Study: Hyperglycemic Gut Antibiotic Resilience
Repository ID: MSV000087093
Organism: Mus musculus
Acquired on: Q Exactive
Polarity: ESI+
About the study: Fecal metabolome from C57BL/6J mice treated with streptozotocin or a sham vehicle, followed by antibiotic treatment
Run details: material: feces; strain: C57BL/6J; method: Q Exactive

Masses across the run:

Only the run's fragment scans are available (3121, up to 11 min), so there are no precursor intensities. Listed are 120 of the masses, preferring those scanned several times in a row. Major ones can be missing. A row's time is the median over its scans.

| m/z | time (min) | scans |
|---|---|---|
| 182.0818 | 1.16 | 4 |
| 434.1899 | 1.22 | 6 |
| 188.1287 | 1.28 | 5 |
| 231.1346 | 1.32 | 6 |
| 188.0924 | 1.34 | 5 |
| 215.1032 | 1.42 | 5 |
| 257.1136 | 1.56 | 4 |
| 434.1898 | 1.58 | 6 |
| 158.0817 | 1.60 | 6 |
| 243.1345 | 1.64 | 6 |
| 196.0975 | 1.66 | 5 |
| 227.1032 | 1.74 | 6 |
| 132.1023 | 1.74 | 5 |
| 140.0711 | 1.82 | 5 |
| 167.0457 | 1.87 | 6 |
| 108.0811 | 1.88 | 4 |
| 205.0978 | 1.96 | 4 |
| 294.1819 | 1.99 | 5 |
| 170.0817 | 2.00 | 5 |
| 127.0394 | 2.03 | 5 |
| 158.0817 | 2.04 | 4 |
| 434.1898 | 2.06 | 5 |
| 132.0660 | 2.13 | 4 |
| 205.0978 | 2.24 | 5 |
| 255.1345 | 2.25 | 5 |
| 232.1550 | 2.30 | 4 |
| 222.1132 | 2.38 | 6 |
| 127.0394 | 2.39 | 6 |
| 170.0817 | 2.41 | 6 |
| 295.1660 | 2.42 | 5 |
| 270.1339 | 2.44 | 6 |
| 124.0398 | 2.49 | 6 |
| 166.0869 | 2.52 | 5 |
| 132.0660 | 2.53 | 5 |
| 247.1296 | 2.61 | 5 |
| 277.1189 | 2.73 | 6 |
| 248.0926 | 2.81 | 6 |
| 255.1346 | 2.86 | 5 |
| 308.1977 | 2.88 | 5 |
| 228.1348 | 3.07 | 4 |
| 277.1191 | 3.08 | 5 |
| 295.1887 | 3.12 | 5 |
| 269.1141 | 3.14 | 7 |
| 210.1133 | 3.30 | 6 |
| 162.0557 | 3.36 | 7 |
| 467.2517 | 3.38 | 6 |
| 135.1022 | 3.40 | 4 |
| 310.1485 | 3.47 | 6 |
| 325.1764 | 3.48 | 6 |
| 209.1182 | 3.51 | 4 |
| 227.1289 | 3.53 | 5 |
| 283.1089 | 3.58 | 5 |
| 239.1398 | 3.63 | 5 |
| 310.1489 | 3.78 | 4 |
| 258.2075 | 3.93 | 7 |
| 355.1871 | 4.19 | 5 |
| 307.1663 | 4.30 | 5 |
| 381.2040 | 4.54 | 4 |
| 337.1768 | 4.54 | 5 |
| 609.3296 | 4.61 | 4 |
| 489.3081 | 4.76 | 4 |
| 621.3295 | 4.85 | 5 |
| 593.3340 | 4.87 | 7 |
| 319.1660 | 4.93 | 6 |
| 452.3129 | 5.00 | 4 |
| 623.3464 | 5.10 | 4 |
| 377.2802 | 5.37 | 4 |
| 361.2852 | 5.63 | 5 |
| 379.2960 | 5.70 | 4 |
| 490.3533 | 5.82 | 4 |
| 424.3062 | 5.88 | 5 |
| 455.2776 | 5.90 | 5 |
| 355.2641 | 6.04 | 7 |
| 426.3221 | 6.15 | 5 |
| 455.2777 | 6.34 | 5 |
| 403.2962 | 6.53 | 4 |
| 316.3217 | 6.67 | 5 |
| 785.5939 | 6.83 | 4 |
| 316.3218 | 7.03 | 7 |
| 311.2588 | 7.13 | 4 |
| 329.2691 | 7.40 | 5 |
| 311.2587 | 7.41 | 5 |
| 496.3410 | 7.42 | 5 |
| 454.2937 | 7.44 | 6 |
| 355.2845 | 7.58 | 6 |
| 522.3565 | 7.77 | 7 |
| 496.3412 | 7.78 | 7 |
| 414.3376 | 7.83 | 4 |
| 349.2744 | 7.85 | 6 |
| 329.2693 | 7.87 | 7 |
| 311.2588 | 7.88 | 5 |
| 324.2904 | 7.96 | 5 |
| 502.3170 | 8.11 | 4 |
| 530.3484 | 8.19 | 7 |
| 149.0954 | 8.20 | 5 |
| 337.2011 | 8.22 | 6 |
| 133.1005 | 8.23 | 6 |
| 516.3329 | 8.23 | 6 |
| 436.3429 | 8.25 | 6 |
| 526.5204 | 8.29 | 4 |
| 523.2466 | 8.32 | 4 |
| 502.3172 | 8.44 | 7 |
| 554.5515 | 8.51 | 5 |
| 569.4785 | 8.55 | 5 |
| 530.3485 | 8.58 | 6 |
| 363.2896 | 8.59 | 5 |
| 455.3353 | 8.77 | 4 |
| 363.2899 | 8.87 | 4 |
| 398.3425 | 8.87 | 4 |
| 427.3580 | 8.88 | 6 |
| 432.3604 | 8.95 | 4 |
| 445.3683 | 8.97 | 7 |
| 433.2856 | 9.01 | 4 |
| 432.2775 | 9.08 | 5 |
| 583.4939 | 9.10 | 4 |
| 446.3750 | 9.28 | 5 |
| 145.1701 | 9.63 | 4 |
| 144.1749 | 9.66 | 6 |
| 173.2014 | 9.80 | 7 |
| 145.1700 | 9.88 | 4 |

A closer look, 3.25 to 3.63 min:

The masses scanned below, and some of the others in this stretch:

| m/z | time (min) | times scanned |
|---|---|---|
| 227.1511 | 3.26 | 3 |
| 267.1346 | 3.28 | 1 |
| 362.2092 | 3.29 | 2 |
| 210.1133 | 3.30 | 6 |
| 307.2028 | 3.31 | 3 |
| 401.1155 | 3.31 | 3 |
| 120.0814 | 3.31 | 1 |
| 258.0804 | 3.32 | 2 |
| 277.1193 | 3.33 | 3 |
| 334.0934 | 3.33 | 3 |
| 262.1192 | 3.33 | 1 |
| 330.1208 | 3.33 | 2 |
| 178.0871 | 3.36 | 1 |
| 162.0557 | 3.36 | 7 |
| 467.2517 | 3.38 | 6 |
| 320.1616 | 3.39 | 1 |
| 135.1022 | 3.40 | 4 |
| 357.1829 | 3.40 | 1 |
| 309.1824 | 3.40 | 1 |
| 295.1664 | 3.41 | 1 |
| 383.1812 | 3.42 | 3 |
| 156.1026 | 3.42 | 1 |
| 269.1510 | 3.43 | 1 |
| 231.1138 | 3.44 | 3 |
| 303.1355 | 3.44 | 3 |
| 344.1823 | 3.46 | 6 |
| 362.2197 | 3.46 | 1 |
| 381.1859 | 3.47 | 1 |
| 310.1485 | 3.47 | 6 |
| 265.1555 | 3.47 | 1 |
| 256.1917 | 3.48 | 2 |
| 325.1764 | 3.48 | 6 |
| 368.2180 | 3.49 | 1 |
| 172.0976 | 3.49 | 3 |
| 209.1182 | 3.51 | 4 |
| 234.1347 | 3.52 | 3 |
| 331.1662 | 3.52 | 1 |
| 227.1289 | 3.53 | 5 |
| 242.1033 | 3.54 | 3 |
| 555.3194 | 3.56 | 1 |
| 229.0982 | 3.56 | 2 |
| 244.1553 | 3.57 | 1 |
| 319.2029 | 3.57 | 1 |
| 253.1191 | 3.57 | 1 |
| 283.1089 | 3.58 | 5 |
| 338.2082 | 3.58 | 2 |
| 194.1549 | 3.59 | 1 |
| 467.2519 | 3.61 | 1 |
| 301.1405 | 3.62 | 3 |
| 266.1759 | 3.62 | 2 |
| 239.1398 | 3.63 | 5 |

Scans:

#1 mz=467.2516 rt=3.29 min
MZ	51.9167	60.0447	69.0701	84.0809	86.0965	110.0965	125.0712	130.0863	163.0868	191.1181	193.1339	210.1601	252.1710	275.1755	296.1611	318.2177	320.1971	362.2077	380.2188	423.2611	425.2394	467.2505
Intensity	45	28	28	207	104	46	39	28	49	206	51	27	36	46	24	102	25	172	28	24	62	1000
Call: Tentative composition C22H35N4O7+. (p = 0.66).
Peak assignments:
467.2505: precursor
425.2394: C20H33N4O6+ (loss of C2H2O)
423.2611: C21H35N4O5+ (loss of CO2)
380.2188: C19H30N3O5+ (loss of C3H5NO2)
362.2077: C19H28N3O4+ (loss of C3H7NO3)
320.1971: C17H26N3O3+ (loss of C5H9NO4)
318.2177: C18H28N3O2+ (loss of C4H7NO5)
296.1611: C14H22N3O4+ (loss of C8H13NO3)
275.1755: C16H23N2O2+ (loss of C6H12N2O5)
252.1710: C13H22N3O2+
210.1601: C11H20N3O+
193.1339: C11H17N2O+
191.1181: C11H15N2O+
163.0868: C9H11N2O+
130.0863: C6H12NO2+
125.0712: C6H9N2O+
110.0965: C7H12N+
86.0965: C5H12N+
84.0809: C5H10N+
69.0701: C5H9+
60.0447: C2H6NO+
Structure candidates for C22H34N4O7 [M+H]+, most likely first:
CC(=O)NC(CCCCN=c1ccn(CCCCC(NC(C)=O)C(=O)O)c(C)c1O)C(=O)O 0.11
something else 0.89

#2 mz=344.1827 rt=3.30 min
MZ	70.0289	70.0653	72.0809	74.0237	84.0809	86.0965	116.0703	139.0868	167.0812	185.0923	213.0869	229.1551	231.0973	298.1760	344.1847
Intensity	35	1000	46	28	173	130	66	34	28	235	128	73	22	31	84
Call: Tentatively Asp-Pro-Ile, CCC(C)C(NC(=O)C1CCCN1C(=O)C(N)CC(=O)O)C(=O)O or a related isomer (C15H25N3O6, [M+H]+). (p = 0.51).
Peak assignments:
344.1847: precursor
229.1551: C11H21N2O3+ (loss of C4H5NO3)
213.0869: C9H13N2O4+ (loss of C6H13NO2)
185.0923: C8H13N2O3+ (loss of C7H13NO3)
116.0703: C5H10NO2+
86.0965: C5H12N+
84.0809: C5H10N+
72.0809: C4H10N+
70.0653: C4H8N+
Structure candidates for C15H25N3O6 [M+H]+, most likely first:
Asp-Pro-Ile, CCC(C)C(NC(=O)C1CCCN1C(=O)C(N)CC(=O)O)C(=O)O 0.25
Asp-Pro-Leu, CC(C)CC(NC(=O)C1CCCN1C(=O)C(N)CC(=O)O)C(=O)O 0.05
Asp-Ile-Pro, CCC(C)C(NC(=O)C(N)CC(=O)O)C(=O)N1CCCC1C(=O)O 0.04
Pro-Asp-Ile, CCC(C)C(NC(=O)C(CC(=O)O)NC(=O)C1CCCN1)C(=O)O 0.03
something else 0.63

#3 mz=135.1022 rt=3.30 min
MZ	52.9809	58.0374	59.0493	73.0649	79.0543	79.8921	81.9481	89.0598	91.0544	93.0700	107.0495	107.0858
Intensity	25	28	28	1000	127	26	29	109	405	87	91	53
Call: Likely 2-(2-Ethoxyethoxy)ethanol, CCOCCOCCO (C6H14O3, [M+H]+). (p = 0.79).
Peak assignments:
89.0598: C4H9O2+ (loss of C2H6O)
73.0649: C4H9O+ (loss of C2H6O2)
Structure candidates for C6H14O3 [M+H]+, most likely first:
2-(2-Ethoxyethoxy)ethanol, CCOCCOCCO 0.79
something else 0.21

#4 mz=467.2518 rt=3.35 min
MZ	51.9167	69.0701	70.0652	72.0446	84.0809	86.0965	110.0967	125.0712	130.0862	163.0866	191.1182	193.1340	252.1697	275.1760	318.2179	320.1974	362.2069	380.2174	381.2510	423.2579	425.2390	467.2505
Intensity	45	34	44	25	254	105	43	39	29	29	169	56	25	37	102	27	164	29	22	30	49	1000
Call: Tentative composition C22H35N4O7+. (p = 0.66). Class: Carboxylic acids and derivatives.
Peak assignments:
467.2505: precursor
425.2390: C20H33N4O6+ (loss of C2H2O)
381.2510: C19H33N4O4+ (loss of C3H2O3)
380.2174: C19H30N3O5+ (loss of C3H5NO2)
362.2069: C19H28N3O4+ (loss of C3H7NO3)
320.1974: C17H26N3O3+ (loss of C5H9NO4)
318.2179: C18H28N3O2+ (loss of C4H7NO5)
275.1760: C16H23N2O2+ (loss of C6H12N2O5)
193.1340: C11H17N2O+
191.1182: C11H15N2O+
163.0866: C9H11N2O+
130.0862: C6H12NO2+
125.0712: C6H9N2O+
110.0967: C7H12N+
86.0965: C5H12N+
84.0809: C5H10N+
72.0446: C3H6NO+
70.0652: C4H8N+
69.0701: C5H9+
Structure candidates for C22H34N4O7 [M+H]+, most likely first:
CC(=O)NC(CCCCN=c1ccn(CCCCC(NC(C)=O)C(=O)O)c(C)c1O)C(=O)O 0.11
something else 0.89

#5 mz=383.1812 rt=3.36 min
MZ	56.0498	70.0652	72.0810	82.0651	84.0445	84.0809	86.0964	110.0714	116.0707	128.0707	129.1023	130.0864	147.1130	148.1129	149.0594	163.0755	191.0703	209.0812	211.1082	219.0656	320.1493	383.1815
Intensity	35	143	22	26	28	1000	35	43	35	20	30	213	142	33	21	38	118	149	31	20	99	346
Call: Ion C18H27N2O7+, likely [M+H]+ of C18H26N2O7; structure open. (p = 0.72).
Peak assignments:
383.1815: precursor
320.1493: C17H22NO5+ (loss of CH5NO2)
209.0812: C11H13O4+ (loss of C7H14N2O3)
191.0703: C11H11O3+ (loss of C7H16N2O4)
147.1130: C6H15N2O2+
130.0864: C6H12NO2+
84.0809: C5H10N+
70.0652: C4H8N+

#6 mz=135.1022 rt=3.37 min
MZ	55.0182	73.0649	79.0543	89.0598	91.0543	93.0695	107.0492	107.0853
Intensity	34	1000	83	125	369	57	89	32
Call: Likely 2-(2-Ethoxyethoxy)ethanol, CCOCCOCCO (C6H14O3, [M+H]+). (p = 0.79).
Peak assignments:
89.0598: C4H9O2+ (loss of C2H6O)
73.0649: C4H9O+ (loss of C2H6O2)
Structure candidates for C6H14O3 [M+H]+, most likely first:
2-(2-Ethoxyethoxy)ethanol, CCOCCOCCO 0.79
something else 0.21

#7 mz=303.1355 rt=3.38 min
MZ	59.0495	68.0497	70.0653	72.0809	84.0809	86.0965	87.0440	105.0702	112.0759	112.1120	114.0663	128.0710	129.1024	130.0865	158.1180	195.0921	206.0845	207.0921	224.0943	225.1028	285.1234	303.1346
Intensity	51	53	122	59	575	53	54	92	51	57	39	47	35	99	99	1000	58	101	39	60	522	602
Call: [M+H]+ of C16H18N2O4; best candidate, uncertain: Aspergillspin B, OCC(O)C(O)CC(O)c1nccc2c1[nH]c1ccccc12. (p = 0.66).
Peak assignments:
303.1346: precursor
285.1234: C16H17N2O3+ (loss of H2O)
225.1028: C14H13N2O+ (loss of C2H6O3)
207.0921: C14H11N2+
195.0921: C13H11N2+ (loss of C3H8O4)
130.0865: C6H12NO2+ (loss of C10H7NO2)
128.0710: C6H10NO2+ (loss of C10H9NO2)
112.1120: C7H14N+ (loss of C9H5NO4)
112.0759: C6H10NO+ (loss of C10H9NO3)
105.0702: C8H9+ (loss of C8H10N2O4)
87.0440: C4H7O2+
86.0965: C5H12N+
84.0809: C5H10N+
72.0809: C4H10N+
70.0653: C4H8N+
68.0497: C4H6N+
59.0495: C3H7O+
Structure candidates for C16H18N2O4 [M+H]+, most likely first:
Aspergillspin B, OCC(O)C(O)CC(O)c1nccc2c1[nH]c1ccccc12 0.66
something else 0.34

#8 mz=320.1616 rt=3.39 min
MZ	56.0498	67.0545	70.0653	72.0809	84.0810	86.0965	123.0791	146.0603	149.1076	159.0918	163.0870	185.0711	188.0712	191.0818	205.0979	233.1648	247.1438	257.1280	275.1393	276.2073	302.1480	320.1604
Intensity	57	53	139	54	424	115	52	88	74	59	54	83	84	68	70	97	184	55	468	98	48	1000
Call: Tentative composition C16H22N3O4+. This ion alone may not settle the call. (p = 0.58).
Peak assignments:
320.1604: precursor
275.1393: C15H19N2O3+ (loss of CH3NO)
257.1280: C15H17N2O2+ (loss of CH5NO2)
247.1438: C14H19N2O2+ (loss of C2H3NO2)
233.1648: C14H21N2O+ (loss of C2HNO3)
205.0979: C11H13N2O2+ (loss of C5H9NO2)
191.0818: C10H11N2O2+ (loss of C6H11NO2)
188.0712: C11H10NO2+ (loss of C5H12N2O2)
185.0711: C11H9N2O+ (loss of C5H13NO3)
163.0870: C9H11N2O+ (loss of C7H11NO3)
159.0918: C10H11N2+ (loss of C6H11NO4)
149.1076: C9H13N2+ (loss of C7H9NO4)
146.0603: C9H8NO+ (loss of C7H14N2O3)
123.0791: C6H9N3+•
86.0965: C5H12N+
84.0810: C5H10N+
72.0809: C4H10N+
70.0653: C4H8N+
67.0545: C5H7+
56.0498: C3H6N+

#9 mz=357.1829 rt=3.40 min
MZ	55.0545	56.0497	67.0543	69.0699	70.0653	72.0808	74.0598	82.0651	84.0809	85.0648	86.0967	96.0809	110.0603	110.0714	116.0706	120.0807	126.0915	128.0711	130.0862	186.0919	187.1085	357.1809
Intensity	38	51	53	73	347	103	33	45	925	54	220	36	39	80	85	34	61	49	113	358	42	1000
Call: Tentative composition C20H25N2O4+. (p = 0.74).
Peak assignments:
357.1809: precursor
187.1085: C8H15N2O3+ (loss of C12H10O)
186.0919: C12H12NO+ (loss of C8H13NO3)
130.0862: C6H12NO2+
128.0711: C6H10NO2+
126.0915: C7H12NO+
116.0706: C5H10NO2+
110.0603: C6H8NO+
86.0967: C5H12N+
85.0648: C5H9O+
84.0809: C5H10N+
82.0651: C5H8N+
72.0808: C4H10N+
70.0653: C4H8N+
69.0699: C5H9+
67.0543: C5H7+
56.0497: C3H6N+
55.0545: C4H7+
Structure candidates for C20H24N2O4 [M+H]+, most likely first:
Cc1coc2c(O)cc3c(c12)OC1(N2CCCCC2)C(=O)NCCCC31 0.11
something else 0.89

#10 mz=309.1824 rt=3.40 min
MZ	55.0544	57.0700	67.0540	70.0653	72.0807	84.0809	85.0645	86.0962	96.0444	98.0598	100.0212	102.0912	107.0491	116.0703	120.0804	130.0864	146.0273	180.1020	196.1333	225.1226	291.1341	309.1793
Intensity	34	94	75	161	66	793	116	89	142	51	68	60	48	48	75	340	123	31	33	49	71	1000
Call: Tentative formulas, best first: C16H25N2O4+, score 0.08. Low-mass fragments fit 130.0864 C6H12NO2+, 120.0804 C8H10N+, 116.0703 C5H10NO2+, 107.0491 C7H7O+, 102.0912 C5H12NO+, 96.0444 C5H6NO+, 86.0962 C5H12N+, 84.0809 C5H10N+, 72.0807 C4H10N+, 70.0653 C4H8N+, 67.0540 C5H7+, 57.0700 C4H9+. Commonly read as 84.0809 (lysine or pipecolate immonium), 70.0653 (proline immonium), though other structures fit.

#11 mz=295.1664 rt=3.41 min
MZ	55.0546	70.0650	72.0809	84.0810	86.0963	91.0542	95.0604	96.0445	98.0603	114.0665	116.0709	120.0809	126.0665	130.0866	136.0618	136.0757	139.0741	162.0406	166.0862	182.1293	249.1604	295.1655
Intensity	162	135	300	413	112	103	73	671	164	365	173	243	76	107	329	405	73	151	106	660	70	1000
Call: Tentatively H-Leu-Tyr-OH, CC(C)CC(N)C(=O)NC(Cc1ccc(O)cc1)C(=O)O or a related isomer (C15H22N2O4, [M+H]+). (p = 0.59).
Peak assignments:
295.1655: precursor
249.1604: C14H21N2O2+ (loss of CH2O2)
166.0862: C9H12NO2+ (loss of C6H11NO2)
136.0757: C8H10NO+ (loss of C7H13NO3)
130.0866: C6H12NO2+ (loss of C9H11NO2)
120.0809: C8H10N+ (loss of C7H13NO4)
116.0709: C5H10NO2+ (loss of C10H13NO2)
98.0603: C5H8NO+ (loss of C10H15NO3)
96.0445: C5H6NO+ (loss of C10H17NO3)
95.0604: C5H7N2+
91.0542: C7H7+
86.0963: C5H12N+
84.0810: C5H10N+
72.0809: C4H10N+
70.0650: C4H8N+
55.0546: C4H7+

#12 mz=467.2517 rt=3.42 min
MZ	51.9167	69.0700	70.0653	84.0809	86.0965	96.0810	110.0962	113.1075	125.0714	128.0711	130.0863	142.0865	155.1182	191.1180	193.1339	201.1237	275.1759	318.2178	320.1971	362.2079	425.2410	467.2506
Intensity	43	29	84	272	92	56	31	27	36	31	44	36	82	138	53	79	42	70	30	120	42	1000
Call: Tentative composition C22H35N4O7+. (p = 0.54).
Peak assignments:
467.2506: precursor
425.2410: C20H33N4O6+ (loss of C2H2O)
362.2079: C19H28N3O4+ (loss of C3H7NO3)
320.1971: C17H26N3O3+ (loss of C5H9NO4)
318.2178: C18H28N3O2+ (loss of C4H7NO5)
275.1759: C16H23N2O2+ (loss of C6H12N2O5)
201.1237: C9H17N2O3+
193.1339: C11H17N2O+
191.1180: C11H15N2O+
155.1182: C8H15N2O+
142.0865: C7H12NO2+
130.0863: C6H12NO2+
128.0711: C6H10NO2+
125.0714: C6H9N2O+
113.1075: C6H13N2+
110.0962: C7H12N+
96.0810: C6H10N+
86.0965: C5H12N+
84.0809: C5H10N+
70.0653: C4H8N+
69.0700: C5H9+

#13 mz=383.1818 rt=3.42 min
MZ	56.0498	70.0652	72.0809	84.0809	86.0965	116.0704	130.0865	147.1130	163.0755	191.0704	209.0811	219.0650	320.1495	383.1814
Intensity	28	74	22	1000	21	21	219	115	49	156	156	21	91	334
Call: Ion C18H27N2O7+, likely [M+H]+ of C18H26N2O7; structure open. (p = 0.72).
Peak assignments:
383.1814: precursor
320.1495: C17H22NO5+ (loss of CH5NO2)
209.0811: C11H13O4+ (loss of C7H14N2O3)
191.0704: C11H11O3+ (loss of C7H16N2O4)
163.0755: C10H11O2+
147.1130: C6H15N2O2+
130.0865: C6H12NO2+
84.0809: C5H10N+
70.0652: C4H8N+

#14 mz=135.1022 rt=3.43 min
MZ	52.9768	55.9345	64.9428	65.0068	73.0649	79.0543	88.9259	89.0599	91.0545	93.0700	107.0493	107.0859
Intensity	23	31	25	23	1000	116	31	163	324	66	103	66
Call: Likely 2-(2-Ethoxyethoxy)ethanol, CCOCCOCCO (C6H14O3, [M+H]+). (p = 0.79).
Peak assignments:
89.0599: C4H9O2+ (loss of C2H6O)
73.0649: C4H9O+ (loss of C2H6O2)
Structure candidates for C6H14O3 [M+H]+, most likely first:
2-(2-Ethoxyethoxy)ethanol, CCOCCOCCO 0.79
something else 0.21

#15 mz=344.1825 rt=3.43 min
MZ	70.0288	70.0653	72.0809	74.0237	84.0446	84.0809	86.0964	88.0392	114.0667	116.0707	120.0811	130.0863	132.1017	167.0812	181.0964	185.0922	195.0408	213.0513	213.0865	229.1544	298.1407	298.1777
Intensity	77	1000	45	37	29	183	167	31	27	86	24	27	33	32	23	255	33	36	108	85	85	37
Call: Tentatively Asp-Pro-Ile, CCC(C)C(NC(=O)C1CCCN1C(=O)C(N)CC(=O)O)C(=O)O or a related isomer (C15H25N3O6, [M+H]+). (p = 0.51).
Peak assignments:
298.1407: C13H20N3O5+ (loss of C2H6O)
229.1544: C11H21N2O3+ (loss of C4H5NO3)
213.0865: C9H13N2O4+ (loss of C6H13NO2)
185.0922: C8H13N2O3+ (loss of C7H13NO3)
116.0707: C5H10NO2+
86.0964: C5H12N+
84.0809: C5H10N+
72.0809: C4H10N+
70.0653: C4H8N+
70.0288: C3H4NO+
Structure candidates for C15H25N3O6 [M+H]+, most likely first:
Asp-Pro-Ile, CCC(C)C(NC(=O)C1CCCN1C(=O)C(N)CC(=O)O)C(=O)O 0.25
Asp-Pro-Leu, CC(C)CC(NC(=O)C1CCCN1C(=O)C(N)CC(=O)O)C(=O)O 0.05
Asp-Ile-Pro, CCC(C)C(NC(=O)C(N)CC(=O)O)C(=O)N1CCCC1C(=O)O 0.04
Pro-Asp-Ile, CCC(C)C(NC(=O)C(CC(=O)O)NC(=O)C1CCCN1)C(=O)O 0.03
something else 0.63

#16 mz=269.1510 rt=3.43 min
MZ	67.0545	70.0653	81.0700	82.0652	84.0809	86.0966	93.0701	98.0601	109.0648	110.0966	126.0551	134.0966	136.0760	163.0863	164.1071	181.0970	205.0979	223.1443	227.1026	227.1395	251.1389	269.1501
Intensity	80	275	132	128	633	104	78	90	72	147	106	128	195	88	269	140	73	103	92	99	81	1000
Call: Ion C13H21N2O4+, likely [M+H]+ of C13H20N2O4; structure open. (p = 0.77).
Peak assignments:
269.1501: precursor
251.1389: C13H19N2O3+ (loss of H2O)
227.1395: C11H19N2O3+ (loss of C2H2O)
227.1026: C10H15N2O4+ (loss of C3H6)
223.1443: C12H19N2O2+ (loss of CH2O2)
205.0979: C11H13N2O2+
181.0970: C9H13N2O2+ (loss of C4H8O2)
164.1071: C10H14NO+ (loss of C3H7NO3)
163.0863: C9H11N2O+ (loss of C4H10O3)
136.0760: C8H10NO+ (loss of C5H11NO3)
134.0966: C9H12N+ (loss of C4H9NO4)
126.0551: C6H8NO2+ (loss of C7H13NO2)
110.0966: C7H12N+ (loss of C6H9NO4)
109.0648: C7H9O+ (loss of C6H12N2O3)
98.0601: C5H8NO+ (loss of C8H13NO3)
93.0701: C7H9+ (loss of C6H12N2O4)
86.0966: C5H12N+ (loss of C8H9NO4)
84.0809: C5H10N+ (loss of C8H11NO4)
82.0652: C5H8N+ (loss of C8H13NO4)
81.0700: C6H9+ (loss of C7H12N2O4)
70.0653: C4H8N+ (loss of C9H13NO4)
67.0545: C5H7+
Structure candidates for C13H20N2O4 [M+H]+, most likely first:
C#CCCC(=O)NCCCCC(NC(C)=O)C(=O)O (in silico) 0.11
CC(=O)NC(CCCCNCc1ccco1)C(=O)O 0.07
something else 0.82

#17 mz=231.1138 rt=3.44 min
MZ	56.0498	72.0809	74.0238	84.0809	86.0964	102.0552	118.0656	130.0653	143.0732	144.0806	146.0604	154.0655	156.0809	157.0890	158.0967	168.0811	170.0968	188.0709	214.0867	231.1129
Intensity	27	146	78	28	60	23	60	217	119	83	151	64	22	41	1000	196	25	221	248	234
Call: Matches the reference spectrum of Tetrahydroharman-3-carboxylic acid. Formula C13H14N2O2, ion [M+H]+, structure CC1NC(C(=O)O)Cc2c1[nH]c1ccccc21.
Peak assignments:
231.1129: precursor
214.0867: C13H12NO2+ (loss of NH3)
188.0709: C11H10NO2+ (loss of C2H5N)
170.0968: C12H12N+ (loss of CH3NO2)
168.0811: C12H10N+ (loss of CH5NO2)
158.0967: C11H12N+ (loss of C2H3NO2)
156.0809: C11H10N+ (loss of C2H5NO2)
154.0655: C11H8N+ (loss of C2H7NO2)
146.0604: C9H8NO+ (loss of C4H7NO)
144.0806: C10H10N+ (loss of C3H5NO2)
143.0732: C10H9N+•
130.0653: C9H8N+ indolylmethyl (quinolinium)
118.0656: C8H8N+ (loss of C5H7NO2)
102.0552: C4H8NO2+ (loss of C9H7N)
74.0238: C2H4NO2+ (loss of C11H11N)
56.0498: C3H6N+ (loss of C10H9NO2)

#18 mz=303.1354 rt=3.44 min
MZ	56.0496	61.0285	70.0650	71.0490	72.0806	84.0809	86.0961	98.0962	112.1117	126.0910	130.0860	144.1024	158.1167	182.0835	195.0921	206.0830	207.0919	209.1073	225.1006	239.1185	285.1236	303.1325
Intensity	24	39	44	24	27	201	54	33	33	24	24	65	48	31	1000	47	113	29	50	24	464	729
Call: Tentative formulas, best first: C16H19N2O4+, score 0.83. The first would be C16H18N2O4 as [M+H]+. Assuming C16H19N2O4+: assigned product ions: 285.1236 C16H17N2O3+, 207.0919 C14H11N2+, 195.0921 C13H11N2+, 144.1024 C7H14NO2+, 86.0961 C5H12N+, 84.0809 C5H10N+, 70.0650 C4H8N+. Neutral losses: H2O to 285.1236.

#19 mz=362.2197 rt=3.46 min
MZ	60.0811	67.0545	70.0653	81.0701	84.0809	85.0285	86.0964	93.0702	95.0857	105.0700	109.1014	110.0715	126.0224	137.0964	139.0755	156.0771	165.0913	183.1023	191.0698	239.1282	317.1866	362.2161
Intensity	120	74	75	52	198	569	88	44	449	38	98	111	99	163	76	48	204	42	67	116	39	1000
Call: Tentative composition C17H32NO7+. This scan alone may not settle the call. (p = 0.56).
Peak assignments:
362.2161: precursor
191.0698: C11H11O3+
183.1023: C10H15O3+ (loss of C7H17NO4)
165.0913: C10H13O2+
139.0755: C8H11O2+
137.0964: C9H13O+
109.1014: C8H13+
105.0700: C8H9+
95.0857: C7H11+
93.0702: C7H9+
86.0964: C5H12N+
85.0285: C4H5O2+
84.0809: C5H10N+
81.0701: C6H9+
70.0653: C4H8N+
67.0545: C5H7+
60.0811: C3H10N+

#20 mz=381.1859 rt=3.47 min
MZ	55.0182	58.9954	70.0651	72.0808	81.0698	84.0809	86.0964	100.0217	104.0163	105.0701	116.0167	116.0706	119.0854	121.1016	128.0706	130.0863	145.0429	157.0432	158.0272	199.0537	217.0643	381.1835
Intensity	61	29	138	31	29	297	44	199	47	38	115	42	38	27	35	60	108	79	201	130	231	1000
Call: Tentative formulas, best first: C19H29N2O4S+, score 0.18. Low-mass fragments fit 130.0863 C6H12NO2+, 128.0706 C6H10NO2+, 121.1016 C9H13+, 119.0854 C9H11+, 116.0706 C5H10NO2+, 105.0701 C8H9+, 86.0964 C5H12N+, 84.0809 C5H10N+, 81.0698 C6H9+, 72.0808 C4H10N+, 70.0651 C4H8N+, 55.0182 C3H3O+. Commonly read as 84.0809 (lysine or pipecolate immonium), 70.0651 (proline immonium), though other structures fit.

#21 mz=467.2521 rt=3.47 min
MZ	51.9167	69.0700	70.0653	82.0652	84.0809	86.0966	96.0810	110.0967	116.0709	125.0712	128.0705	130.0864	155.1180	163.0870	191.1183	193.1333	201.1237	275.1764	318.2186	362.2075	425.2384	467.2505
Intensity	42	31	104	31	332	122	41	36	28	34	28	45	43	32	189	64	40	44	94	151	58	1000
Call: Tentative composition C22H35N4O7+. (p = 0.66). Class: Carboxylic acids and derivatives.
Peak assignments:
467.2505: precursor
425.2384: C20H33N4O6+ (loss of C2H2O)
362.2075: C19H28N3O4+ (loss of C3H7NO3)
318.2186: C18H28N3O2+ (loss of C4H7NO5)
275.1764: C16H23N2O2+ (loss of C6H12N2O5)
201.1237: C9H17N2O3+
193.1333: C11H17N2O+
191.1183: C11H15N2O+
163.0870: C9H11N2O+
155.1180: C8H15N2O+
130.0864: C6H12NO2+
128.0705: C6H10NO2+
125.0712: C6H9N2O+
116.0709: C5H10NO2+
110.0967: C7H12N+
96.0810: C6H10N+
86.0966: C5H12N+
84.0809: C5H10N+
82.0652: C5H8N+
70.0653: C4H8N+
69.0700: C5H9+
Structure candidates for C22H34N4O7 [M+H]+, most likely first:
CC(=O)NC(CCCCN=c1ccn(CCCCC(NC(C)=O)C(=O)O)c(C)c1O)C(=O)O 0.11
something else 0.89

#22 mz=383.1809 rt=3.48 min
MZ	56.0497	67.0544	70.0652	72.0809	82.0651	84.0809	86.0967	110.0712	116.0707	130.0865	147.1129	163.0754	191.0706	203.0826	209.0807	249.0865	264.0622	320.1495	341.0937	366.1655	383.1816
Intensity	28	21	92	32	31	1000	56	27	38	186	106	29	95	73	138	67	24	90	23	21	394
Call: Ion C18H27N2O7+, likely [M+H]+ of C18H26N2O7; structure open. (p = 0.70). Class: Carboxylic acids and derivatives.
Peak assignments:
383.1816: precursor
320.1495: C17H22NO5+ (loss of CH5NO2)
249.0865: C12H13N2O4+ (loss of C6H14O3)
209.0807: C11H13O4+ (loss of C7H14N2O3)
203.0826: C11H11N2O2+ (loss of C7H16O5)
191.0706: C11H11O3+ (loss of C7H16N2O4)
147.1129: C6H15N2O2+
130.0865: C6H12NO2+
86.0967: C5H12N+
84.0809: C5H10N+
70.0652: C4H8N+

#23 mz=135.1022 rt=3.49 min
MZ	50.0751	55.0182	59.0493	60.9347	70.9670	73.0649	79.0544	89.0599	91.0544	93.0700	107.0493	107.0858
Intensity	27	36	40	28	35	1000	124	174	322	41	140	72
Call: Likely 2-(2-Ethoxyethoxy)ethanol, CCOCCOCCO (C6H14O3, [M+H]+). (p = 0.79).
Peak assignments:
89.0599: C4H9O2+ (loss of C2H6O)
73.0649: C4H9O+ (loss of C2H6O2)
Structure candidates for C6H14O3 [M+H]+, most likely first:
2-(2-Ethoxyethoxy)ethanol, CCOCCOCCO 0.79
something else 0.21

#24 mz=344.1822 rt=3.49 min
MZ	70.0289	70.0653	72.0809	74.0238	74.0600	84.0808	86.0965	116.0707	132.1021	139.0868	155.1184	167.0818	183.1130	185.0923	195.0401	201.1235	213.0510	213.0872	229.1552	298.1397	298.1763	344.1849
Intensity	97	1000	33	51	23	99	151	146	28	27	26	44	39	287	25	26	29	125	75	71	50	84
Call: Tentatively Asp-Pro-Ile, CCC(C)C(NC(=O)C1CCCN1C(=O)C(N)CC(=O)O)C(=O)O or a related isomer (C15H25N3O6, [M+H]+). (p = 0.51).
Peak assignments:
344.1849: precursor
298.1763: C14H24N3O4+ (loss of CH2O2)
298.1397: C13H20N3O5+ (loss of C2H6O)
229.1552: C11H21N2O3+ (loss of C4H5NO3)
213.0872: C9H13N2O4+ (loss of C6H13NO2)
185.0923: C8H13N2O3+ (loss of C7H13NO3)
167.0818: C8H11N2O2+ (loss of C7H15NO4)
116.0707: C5H10NO2+
86.0965: C5H12N+
84.0808: C5H10N+
74.0238: C2H4NO2+
70.0653: C4H8N+
70.0289: C3H4NO+
Structure candidates for C15H25N3O6 [M+H]+, most likely first:
Asp-Pro-Ile, CCC(C)C(NC(=O)C1CCCN1C(=O)C(N)CC(=O)O)C(=O)O 0.25
Asp-Pro-Leu, CC(C)CC(NC(=O)C1CCCN1C(=O)C(N)CC(=O)O)C(=O)O 0.05
Asp-Ile-Pro, CCC(C)C(NC(=O)C(N)CC(=O)O)C(=O)N1CCCC1C(=O)O 0.04
Pro-Asp-Ile, CCC(C)C(NC(=O)C(CC(=O)O)NC(=O)C1CCCN1)C(=O)O 0.03
something else 0.63

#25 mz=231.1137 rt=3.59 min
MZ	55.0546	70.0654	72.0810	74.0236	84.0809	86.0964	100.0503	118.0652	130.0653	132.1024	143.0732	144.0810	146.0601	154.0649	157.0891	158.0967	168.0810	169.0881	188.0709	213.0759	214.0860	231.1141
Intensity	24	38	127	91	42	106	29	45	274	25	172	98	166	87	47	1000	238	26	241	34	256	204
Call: Putatively Tetrahydroharman-3-carboxylic acid (C13H14N2O2, [M+H]+): CC1NC(C(=O)O)Cc2c1[nH]c1ccccc21.
Peak assignments:
231.1141: precursor
214.0860: C13H12NO2+ (loss of NH3)
188.0709: C11H10NO2+ (loss of C2H5N)
168.0810: C12H10N+ (loss of CH5NO2)
158.0967: C11H12N+ (loss of C2H3NO2)
154.0649: C11H8N+ (loss of C2H7NO2)
146.0601: C9H8NO+ (loss of C4H7NO)
144.0810: C10H10N+ (loss of C3H5NO2)
143.0732: C10H9N+•
130.0653: C9H8N+ indolylmethyl (quinolinium)
118.0652: C8H8N+ (loss of C5H7NO2)
74.0236: C2H4NO2+ (loss of C11H11N)

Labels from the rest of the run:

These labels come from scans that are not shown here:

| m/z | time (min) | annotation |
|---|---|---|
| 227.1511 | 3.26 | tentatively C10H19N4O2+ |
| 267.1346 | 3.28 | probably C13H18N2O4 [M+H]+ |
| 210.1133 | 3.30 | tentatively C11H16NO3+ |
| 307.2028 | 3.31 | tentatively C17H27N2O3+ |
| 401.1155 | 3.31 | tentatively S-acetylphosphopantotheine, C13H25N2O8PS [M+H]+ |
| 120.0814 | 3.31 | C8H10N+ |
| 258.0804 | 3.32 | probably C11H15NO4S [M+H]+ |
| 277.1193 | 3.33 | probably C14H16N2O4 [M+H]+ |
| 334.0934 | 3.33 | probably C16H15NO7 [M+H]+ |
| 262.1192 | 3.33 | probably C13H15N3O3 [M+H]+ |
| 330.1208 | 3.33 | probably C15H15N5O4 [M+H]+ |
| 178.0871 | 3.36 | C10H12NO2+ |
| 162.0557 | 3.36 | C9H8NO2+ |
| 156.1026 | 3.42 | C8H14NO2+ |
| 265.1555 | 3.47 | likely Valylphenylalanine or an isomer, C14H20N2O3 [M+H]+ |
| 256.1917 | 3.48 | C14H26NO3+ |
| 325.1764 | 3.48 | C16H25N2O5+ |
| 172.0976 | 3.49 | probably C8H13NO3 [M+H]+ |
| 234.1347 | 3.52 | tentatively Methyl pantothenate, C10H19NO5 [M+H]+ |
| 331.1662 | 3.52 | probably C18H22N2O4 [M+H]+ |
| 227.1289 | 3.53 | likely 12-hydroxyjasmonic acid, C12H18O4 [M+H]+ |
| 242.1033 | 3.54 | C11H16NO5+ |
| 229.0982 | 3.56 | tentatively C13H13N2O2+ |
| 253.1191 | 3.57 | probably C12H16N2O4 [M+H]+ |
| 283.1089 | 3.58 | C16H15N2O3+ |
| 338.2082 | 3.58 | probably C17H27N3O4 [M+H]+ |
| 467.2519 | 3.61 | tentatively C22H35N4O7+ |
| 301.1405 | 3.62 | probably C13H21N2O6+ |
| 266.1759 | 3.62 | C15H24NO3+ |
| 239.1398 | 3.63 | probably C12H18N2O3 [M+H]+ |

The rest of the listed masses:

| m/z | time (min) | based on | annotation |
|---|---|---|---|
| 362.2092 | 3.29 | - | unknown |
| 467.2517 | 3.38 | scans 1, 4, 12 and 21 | tentatively C22H35N4O7+ |
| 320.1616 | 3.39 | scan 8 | tentatively C16H22N3O4+ |
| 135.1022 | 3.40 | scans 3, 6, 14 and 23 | likely 2-(2-Ethoxyethoxy)ethanol, C6H14O3 [M+H]+, usually a lab contaminant |
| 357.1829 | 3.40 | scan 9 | tentatively C20H25N2O4+ |
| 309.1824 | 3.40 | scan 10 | unknown |
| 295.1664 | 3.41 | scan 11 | tentatively H-Leu-Tyr-OH or an isomer, C15H22N2O4 [M+H]+ |
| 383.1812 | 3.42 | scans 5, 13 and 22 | probably C18H26N2O7 [M+H]+ |
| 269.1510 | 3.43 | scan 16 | probably C13H20N2O4 [M+H]+ |
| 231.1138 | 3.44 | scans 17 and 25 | putatively Tetrahydroharman-3-carboxylic acid, C13H14N2O2 [M+H]+ |
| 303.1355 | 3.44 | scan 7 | tentatively Aspergillspin B, C16H18N2O4 [M+H]+ |
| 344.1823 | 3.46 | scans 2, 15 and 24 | tentatively Asp-Pro-Ile or an isomer, C15H25N3O6 [M+H]+ |
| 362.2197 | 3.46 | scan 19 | tentatively C17H32NO7+ |
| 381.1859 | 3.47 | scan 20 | unknown |
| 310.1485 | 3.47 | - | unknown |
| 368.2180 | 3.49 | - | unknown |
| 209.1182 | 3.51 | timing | probably [M+H-H2O]+ of the molecule that gives 227.1289 (likely 12-hydroxyjasmonic acid) |
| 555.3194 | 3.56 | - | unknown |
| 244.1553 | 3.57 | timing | probably [M+NH4]+ of the molecule that gives 227.1289 (likely 12-hydroxyjasmonic acid) |
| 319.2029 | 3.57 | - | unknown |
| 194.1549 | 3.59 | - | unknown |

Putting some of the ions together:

- At 3.53 min, 3 masses probably come from one molecule, likely 12-hydroxyjasmonic acid (C12H18O4): 227.1289 [M+H]+, 244.1553 [M+NH4]+ and 209.1182 [M+H-H2O]+.